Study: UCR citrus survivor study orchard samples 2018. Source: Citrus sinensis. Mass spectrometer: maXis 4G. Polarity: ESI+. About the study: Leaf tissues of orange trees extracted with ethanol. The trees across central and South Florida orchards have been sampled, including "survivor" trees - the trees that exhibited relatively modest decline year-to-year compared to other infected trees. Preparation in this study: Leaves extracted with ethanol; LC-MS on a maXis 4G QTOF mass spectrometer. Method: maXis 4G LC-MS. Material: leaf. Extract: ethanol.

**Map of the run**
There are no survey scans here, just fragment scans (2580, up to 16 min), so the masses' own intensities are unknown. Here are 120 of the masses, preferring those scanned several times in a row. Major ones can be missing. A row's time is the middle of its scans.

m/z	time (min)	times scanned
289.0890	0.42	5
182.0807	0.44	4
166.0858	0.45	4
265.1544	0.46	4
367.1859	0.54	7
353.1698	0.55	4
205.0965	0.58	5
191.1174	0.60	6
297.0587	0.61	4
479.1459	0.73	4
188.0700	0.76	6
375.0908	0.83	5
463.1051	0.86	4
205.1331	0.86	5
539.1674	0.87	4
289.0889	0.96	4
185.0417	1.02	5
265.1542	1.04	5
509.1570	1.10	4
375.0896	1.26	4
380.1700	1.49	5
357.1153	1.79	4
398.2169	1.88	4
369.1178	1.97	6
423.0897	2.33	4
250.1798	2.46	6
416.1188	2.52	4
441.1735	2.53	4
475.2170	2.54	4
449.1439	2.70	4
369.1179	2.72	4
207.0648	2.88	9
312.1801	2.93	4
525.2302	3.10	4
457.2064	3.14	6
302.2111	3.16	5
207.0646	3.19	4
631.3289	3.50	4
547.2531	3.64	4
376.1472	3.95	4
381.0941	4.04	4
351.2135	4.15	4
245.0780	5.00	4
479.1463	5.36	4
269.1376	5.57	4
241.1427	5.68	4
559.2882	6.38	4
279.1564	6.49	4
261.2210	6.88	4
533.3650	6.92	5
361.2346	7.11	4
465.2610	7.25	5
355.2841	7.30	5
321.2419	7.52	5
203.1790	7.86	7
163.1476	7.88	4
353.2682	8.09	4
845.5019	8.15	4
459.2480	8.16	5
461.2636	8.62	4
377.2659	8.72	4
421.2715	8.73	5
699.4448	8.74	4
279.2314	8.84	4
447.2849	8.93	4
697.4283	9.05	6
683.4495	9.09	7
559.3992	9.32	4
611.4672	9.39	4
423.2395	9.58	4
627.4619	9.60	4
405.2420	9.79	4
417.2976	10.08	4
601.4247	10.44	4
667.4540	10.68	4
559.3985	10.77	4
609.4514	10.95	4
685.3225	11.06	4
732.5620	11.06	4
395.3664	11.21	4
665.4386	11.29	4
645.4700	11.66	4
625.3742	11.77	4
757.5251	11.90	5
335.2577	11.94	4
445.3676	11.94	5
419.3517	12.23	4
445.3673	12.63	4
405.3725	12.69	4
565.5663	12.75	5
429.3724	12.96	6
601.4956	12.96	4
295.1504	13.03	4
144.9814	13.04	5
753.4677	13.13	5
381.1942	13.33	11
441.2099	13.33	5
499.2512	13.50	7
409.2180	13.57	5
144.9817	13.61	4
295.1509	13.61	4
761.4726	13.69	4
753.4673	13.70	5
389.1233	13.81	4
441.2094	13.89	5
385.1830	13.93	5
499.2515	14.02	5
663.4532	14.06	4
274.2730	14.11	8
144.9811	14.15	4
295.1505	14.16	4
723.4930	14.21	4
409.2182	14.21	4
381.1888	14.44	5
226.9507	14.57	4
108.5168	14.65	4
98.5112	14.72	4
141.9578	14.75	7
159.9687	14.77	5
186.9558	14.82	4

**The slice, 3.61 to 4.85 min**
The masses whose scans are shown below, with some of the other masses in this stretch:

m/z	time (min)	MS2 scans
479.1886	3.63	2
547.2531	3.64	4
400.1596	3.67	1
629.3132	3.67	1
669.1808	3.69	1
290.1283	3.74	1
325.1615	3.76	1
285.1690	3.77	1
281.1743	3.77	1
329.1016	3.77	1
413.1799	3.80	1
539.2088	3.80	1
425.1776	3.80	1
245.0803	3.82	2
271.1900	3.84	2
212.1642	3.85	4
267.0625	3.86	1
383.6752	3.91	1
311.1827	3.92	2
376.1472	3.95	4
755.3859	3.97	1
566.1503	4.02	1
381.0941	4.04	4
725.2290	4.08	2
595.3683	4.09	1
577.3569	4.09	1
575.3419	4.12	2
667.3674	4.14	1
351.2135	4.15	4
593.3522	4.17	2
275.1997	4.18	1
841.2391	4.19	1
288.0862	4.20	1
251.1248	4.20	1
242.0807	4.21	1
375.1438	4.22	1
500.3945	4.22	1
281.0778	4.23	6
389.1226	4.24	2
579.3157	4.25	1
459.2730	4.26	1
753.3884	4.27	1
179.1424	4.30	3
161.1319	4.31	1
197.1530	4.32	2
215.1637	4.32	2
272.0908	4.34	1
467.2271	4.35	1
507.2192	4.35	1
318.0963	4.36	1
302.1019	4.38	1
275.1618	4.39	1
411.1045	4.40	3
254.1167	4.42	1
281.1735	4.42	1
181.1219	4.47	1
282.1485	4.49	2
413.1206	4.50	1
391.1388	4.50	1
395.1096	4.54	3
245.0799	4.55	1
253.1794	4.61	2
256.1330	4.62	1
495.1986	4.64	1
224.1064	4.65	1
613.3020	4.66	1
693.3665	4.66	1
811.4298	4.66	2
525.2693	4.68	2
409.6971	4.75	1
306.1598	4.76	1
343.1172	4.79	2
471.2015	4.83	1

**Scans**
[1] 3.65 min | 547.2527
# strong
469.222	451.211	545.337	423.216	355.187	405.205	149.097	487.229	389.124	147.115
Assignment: Fragments: 469.222 C27H33O7+, 451.211 C27H31O6+, 423.216 C26H31O5+, 355.187 C22H27O4+. Composition C29H39O10+; not identified further. Estimated probability 0.98.

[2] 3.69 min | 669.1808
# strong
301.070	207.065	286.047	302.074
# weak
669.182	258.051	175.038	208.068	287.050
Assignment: Assigned ions: 301.070 C16H13O6+, 207.065 C11H11O4+, 175.038 C10H7O3+. Ion C33H33O15+, likely [M+H]+ of C33H32O15; structure open. Estimated probability 0.96.
Ranked candidates for C33H32O15 [M+H]+:
- COc1cc(-c2cc(=O)c3c(O)cc(OC4OC(COC(=O)C=Cc5cc(OC)c(O)c(OC)c5)C(O)C(O)C4O)cc3o2)ccc1O (in silico) 0.15
- COc1cc(C=CC(=O)OCC2OC(Oc3cc4oc(-c5ccc(O)cc5)cc(=O)c4c(O)c3OC)C(O)C(O)C2O)cc(OC)c1O 0.05
- COc1cc(C=CC(=O)OCC2OC(Oc3cc(OC)c4c(=O)cc(-c5ccc(O)c(O)c5)oc4c3)C(O)C(O)C2O)cc(OC)c1O (in silico) 0.04
- none of these 0.76

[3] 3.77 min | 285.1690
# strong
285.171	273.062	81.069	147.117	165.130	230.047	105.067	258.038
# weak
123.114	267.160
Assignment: Low-mass fragments fit 147.117 C11H15+.

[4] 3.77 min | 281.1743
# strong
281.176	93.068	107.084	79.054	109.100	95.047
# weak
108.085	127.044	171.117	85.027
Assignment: Low-mass fragments fit 109.100 C8H13+, 79.054 C6H7+.

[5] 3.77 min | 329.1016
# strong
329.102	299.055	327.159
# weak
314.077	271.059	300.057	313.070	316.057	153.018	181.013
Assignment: Assigned ions: 313.070 C17H13O6+, 299.055 C16H11O6+, 271.059 C15H11O5+. Ion C18H17O6+, likely [M+H]+ of C18H16O6; structure open. Estimated probability 0.99.
Ranked candidates for C18H16O6 [M+H]+:
- COc1cc(OC)c2c(=O)cc(-c3ccc(O)cc3)oc2c1OC (in silico) 0.08
- 4'-Hydroxy-5,6,7-trimethoxyflavone, COc1cc2oc(-c3ccc(O)cc3)cc(=O)c2c(OC)c1OC 0.04
- none of these 0.88

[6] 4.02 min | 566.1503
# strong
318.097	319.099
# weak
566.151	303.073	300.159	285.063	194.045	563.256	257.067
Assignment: Assigned ions: 318.097 C16H16NO6+, 300.159 C18H22NO3+. Best ion formula, uncertain: C25H28NO14+. Estimated probability 0.73.

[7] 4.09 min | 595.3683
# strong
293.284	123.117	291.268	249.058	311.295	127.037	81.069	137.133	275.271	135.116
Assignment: Peaks explained: 293.284 C20H37O+, 291.268 C20H35O+, 123.117 C9H15+. Ion C29H55O12+, likely [M+H]+ of C29H54O12; structure open. Estimated probability 0.95.

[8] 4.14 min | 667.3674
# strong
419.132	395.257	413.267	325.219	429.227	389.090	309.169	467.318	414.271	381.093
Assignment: Fragments: 413.267 C26H37O4+, 395.257 C26H35O3+. Best ion formula, uncertain: C35H55O12+. Estimated probability 0.64.

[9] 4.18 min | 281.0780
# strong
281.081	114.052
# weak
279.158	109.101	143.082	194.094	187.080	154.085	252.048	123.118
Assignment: Low-mass fragments fit 109.101 C8H13+.

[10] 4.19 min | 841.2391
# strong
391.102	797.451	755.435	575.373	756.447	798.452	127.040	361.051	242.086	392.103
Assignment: Best ion formula, uncertain: C37H45O22+. This scan alone may not settle the call.

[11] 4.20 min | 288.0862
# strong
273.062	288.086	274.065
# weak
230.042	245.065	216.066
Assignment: Ion C15H14NO5+, likely [M+H]+ of C15H13NO5; structure open. This scan alone may not settle the call. Estimated probability 0.73.

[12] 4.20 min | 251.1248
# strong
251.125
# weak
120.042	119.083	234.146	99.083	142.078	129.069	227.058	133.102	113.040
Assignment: Neutral losses: C5H8O4 to 119.083.

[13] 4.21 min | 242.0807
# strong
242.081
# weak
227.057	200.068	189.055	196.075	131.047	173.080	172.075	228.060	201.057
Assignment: Composition C14H12NO3+; not identified further. This scan alone may not settle the call. Estimated probability 0.91.
Ranked candidates for C14H11NO3 [M+H]+:
- Koeniginequinone A, COc1ccc2c3c([nH]c2c1)C(=O)C=C(C)C3=O 0.06
- 1,3-dihydroxy-N-methylacridone, Cn1c2ccccc2c(=O)c2c(O)cc(O)cc21 0.06
- 8-methoxy-3-methyl-9H-carbazole-1,4-dione, COc1cccc2c3c([nH]c12)C(=O)C=C(C)C3=O 0.05
- 1,3-dihydroxy-5-methyl-10H-acridin-9-one, Cc1cccc2c(=O)c3c(O)cc(O)cc3[nH]c12 0.03
- none of these 0.80

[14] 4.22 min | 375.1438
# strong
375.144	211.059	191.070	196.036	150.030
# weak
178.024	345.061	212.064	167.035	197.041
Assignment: Fragments: 211.059 C10H11O5+, 191.070 C11H11O3+. Ion C20H23O7+, likely [M+H]+ of C20H22O7; structure open. Estimated probability 0.99.

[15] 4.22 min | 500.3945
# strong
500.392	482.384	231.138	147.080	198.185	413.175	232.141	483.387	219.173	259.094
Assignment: Assigned product ions: 482.384 C28H52NO5+, 231.138 C15H19O2+, 147.080 C10H11O+. Best ion formula, uncertain: C28H54NO6+. Estimated probability 0.89.

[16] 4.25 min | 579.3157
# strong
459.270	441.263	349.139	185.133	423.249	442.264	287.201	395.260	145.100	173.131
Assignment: Best ion formula, uncertain: C31H47O10+. This scan alone may not settle the call.

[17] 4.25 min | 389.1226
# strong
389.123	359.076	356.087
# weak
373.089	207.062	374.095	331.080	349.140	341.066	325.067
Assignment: Assigned product ions: 373.089 C19H17O8+, 359.076 C18H15O8+, 341.066 C18H13O7+, 331.080 C17H15O7+. Ion C20H21O8+, likely [M+H]+ of C20H20O8; structure open.

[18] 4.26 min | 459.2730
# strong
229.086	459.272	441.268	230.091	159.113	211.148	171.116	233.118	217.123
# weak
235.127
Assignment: Best ion formula, uncertain: C27H39O6+. This scan alone may not settle the call.

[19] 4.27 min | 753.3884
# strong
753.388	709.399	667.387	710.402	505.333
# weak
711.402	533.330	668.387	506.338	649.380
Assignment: Neutral losses: CO2 to 709.399, C3H2O3 to 667.387.

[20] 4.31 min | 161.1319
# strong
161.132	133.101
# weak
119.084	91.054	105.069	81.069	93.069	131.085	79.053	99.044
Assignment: Composition C12H17+; not identified further. This scan alone may not settle the call. Estimated probability 0.97.
Ranked candidates for C12H18O [M+H-H2O]+:
- 1-ethenyl-2-methyl-5-prop-1-en-2-ylcyclohex-2-en-1-ol, C=CC1(O)CC(C(=C)C)CC=C1C 0.17
- none of these 0.83

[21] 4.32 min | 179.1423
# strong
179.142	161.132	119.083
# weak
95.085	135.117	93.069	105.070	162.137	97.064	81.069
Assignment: Fragments: 161.132 C12H17+, 95.085 C7H11+. Composition C12H19O+; not identified further. Possibly formed in the source. Estimated probability 1.00.

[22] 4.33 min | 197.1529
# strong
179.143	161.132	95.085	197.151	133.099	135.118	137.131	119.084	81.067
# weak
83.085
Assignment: Peaks explained: 179.143 C12H19O+, 161.132 C12H17+, 137.131 C10H17+, 95.085 C7H11+. Composition C12H21O2+; not identified further. Estimated probability 1.00.

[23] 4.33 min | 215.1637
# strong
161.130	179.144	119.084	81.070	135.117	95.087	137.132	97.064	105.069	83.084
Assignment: Assigned ions: 119.084 C9H11+, 81.070 C6H9+. Ion C12H23O3+, likely [M+H]+ of C12H22O3; structure open.

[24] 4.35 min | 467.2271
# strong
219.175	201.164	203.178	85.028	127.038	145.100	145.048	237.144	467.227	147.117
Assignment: Composition C24H35O9+; not identified further.

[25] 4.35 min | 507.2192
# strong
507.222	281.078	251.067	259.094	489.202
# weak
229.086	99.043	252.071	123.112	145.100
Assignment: Low-mass fragments fit 145.100 C11H13+.

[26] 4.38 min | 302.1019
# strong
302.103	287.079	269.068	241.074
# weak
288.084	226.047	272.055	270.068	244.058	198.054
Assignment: Unknown.

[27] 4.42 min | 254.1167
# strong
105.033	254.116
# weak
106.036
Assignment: Composition C16H16NO2+; not identified further. Estimated probability 0.98.

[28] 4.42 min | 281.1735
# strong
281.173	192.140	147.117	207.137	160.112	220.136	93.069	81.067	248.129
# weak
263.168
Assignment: Peaks explained: 207.137 C13H19O2+, 147.117 C11H15+. Best ion formula, uncertain: C16H25O4+.

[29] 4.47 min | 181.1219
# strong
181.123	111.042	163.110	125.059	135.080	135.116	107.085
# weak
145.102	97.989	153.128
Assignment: Composition C11H17O2+; not identified further. This scan alone may not settle the call.

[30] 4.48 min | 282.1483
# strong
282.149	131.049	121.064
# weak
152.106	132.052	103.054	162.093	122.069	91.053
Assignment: Fragments: 152.106 C9H14NO+, 131.049 C9H7O+, 121.064 C8H9O+, 103.054 C8H7+, 91.053 C7H7+. Ion C18H20NO2+, likely [M+H]+ of C18H19NO2; structure open. Estimated probability 0.99. Likely class: Cinnamic acids and derivatives.
Ranked candidates for C18H19NO2 [M+H]+:
- CN(CCc1ccc(O)cc1)C(=O)C=Cc1ccccc1 (in silico) 0.20
- none of these 0.80

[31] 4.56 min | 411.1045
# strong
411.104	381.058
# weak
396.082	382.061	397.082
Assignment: Ion C20H20NaO8+, likely [M+Na]+ of C20H20O8; structure open. Estimated probability 0.95.

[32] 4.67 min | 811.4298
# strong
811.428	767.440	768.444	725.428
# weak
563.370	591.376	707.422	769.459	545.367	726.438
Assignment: Neutral losses: CO2 to 767.440, C3H2O3 to 725.428.

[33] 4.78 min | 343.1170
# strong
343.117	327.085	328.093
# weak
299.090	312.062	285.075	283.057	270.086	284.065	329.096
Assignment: C19H18O6, [M+H]+: 5,7,3',4'-Tetramethoxyflavone or an isomer (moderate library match). o1c(-c2ccc(OC)c(OC)c2)cc(=O)c2c(OC)cc(OC)cc12

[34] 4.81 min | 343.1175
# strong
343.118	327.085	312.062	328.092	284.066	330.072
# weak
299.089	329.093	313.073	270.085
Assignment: Fragment formulas: 327.085 C18H15O6+, 299.089 C17H15O5+. [M+H]+ of C19H18O6; probably COc1cc(OC)c2c(=O)cc(-c3ccc(OC)c(OC)c3)oc2c1 or a near isomer. Estimated probability 0.78.
Ranked candidates for C19H18O6 [M+H]+:
- COc1cc(OC)c2c(=O)cc(-c3ccc(OC)c(OC)c3)oc2c1 0.42
- none of these 0.58

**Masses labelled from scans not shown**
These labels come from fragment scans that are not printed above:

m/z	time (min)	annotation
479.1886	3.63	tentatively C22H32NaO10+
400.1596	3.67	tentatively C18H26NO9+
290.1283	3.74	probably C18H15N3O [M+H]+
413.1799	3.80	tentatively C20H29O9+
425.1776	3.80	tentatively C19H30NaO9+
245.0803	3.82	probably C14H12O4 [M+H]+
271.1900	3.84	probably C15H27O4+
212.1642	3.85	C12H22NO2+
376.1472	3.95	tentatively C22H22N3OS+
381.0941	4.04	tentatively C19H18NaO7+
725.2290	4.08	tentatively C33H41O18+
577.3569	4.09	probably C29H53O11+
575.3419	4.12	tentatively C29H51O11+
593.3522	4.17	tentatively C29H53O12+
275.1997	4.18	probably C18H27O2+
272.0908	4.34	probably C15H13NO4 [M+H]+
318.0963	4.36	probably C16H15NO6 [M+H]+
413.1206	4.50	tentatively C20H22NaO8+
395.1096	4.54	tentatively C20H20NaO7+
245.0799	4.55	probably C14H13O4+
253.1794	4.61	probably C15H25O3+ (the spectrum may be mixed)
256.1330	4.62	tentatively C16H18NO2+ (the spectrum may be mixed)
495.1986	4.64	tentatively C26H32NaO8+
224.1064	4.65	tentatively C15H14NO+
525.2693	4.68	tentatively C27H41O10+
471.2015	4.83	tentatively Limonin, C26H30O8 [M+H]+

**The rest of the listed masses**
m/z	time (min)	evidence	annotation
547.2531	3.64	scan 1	C29H39O10+
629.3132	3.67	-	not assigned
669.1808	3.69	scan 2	probably C33H32O15 [M+H]+
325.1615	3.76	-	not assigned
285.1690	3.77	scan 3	not assigned
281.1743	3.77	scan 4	not assigned
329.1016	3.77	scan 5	probably C18H16O6 [M+H]+
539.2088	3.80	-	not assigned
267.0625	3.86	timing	probably [M+Na]+ of the molecule that gives 245.0803 (C14H12O4)
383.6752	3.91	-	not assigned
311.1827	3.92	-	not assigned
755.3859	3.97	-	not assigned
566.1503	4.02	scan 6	tentatively C25H28NO14+
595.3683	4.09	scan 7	probably C29H54O12 [M+H]+
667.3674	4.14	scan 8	tentatively C35H55O12+
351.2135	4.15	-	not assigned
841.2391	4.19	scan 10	tentatively C37H45O22+
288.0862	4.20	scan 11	probably C15H13NO5 [M+H]+
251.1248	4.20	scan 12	not assigned
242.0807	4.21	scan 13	probably C14H12NO3+
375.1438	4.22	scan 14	probably C20H22O7 [M+H]+
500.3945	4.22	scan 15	tentatively C28H54NO6+
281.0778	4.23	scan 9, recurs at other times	not assigned (perhaps background, or a peak's tail)
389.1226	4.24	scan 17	probably C20H20O8 [M+H]+
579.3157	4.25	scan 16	tentatively C31H47O10+
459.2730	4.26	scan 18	tentatively C27H39O6+
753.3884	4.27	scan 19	not assigned
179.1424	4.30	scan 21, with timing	probably [M+H-2H2O]+ of the molecule that gives 215.1637 (C12H22O3)
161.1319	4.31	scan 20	probably C12H17+
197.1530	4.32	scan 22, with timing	probably [M+H-H2O]+ of the molecule that gives 215.1637 (C12H22O3)
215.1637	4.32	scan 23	probably C12H22O3 [M+H]+
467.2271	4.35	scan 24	probably C24H35O9+
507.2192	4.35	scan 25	not assigned
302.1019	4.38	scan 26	not assigned
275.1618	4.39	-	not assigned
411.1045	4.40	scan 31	probably C20H20O8 [M+Na]+
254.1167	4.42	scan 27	C16H16NO2+
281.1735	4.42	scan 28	tentatively C16H25O4+
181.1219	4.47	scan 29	probably C11H17O2+
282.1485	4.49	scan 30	probably C18H19NO2 [M+H]+
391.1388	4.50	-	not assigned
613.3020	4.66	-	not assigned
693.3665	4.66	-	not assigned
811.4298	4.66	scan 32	not assigned
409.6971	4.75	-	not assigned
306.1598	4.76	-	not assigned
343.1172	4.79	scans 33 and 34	likely COc1cc(OC)c2c(=O)cc(-c3ccc(OC)c(OC)c3)oc2c1 or an isomer, C19H18O6 [M+H]+

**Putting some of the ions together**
- At 3.82 min, 2 masses probably come from one molecule, C14H12O4: 245.0803 [M+H]+ and 267.0625 [M+Na]+.
- At 4.32 min, 3 masses probably come from one molecule, C12H22O3: 215.1637 [M+H]+, 197.1530 [M+H-H2O]+ and 179.1424 [M+H-2H2O]+.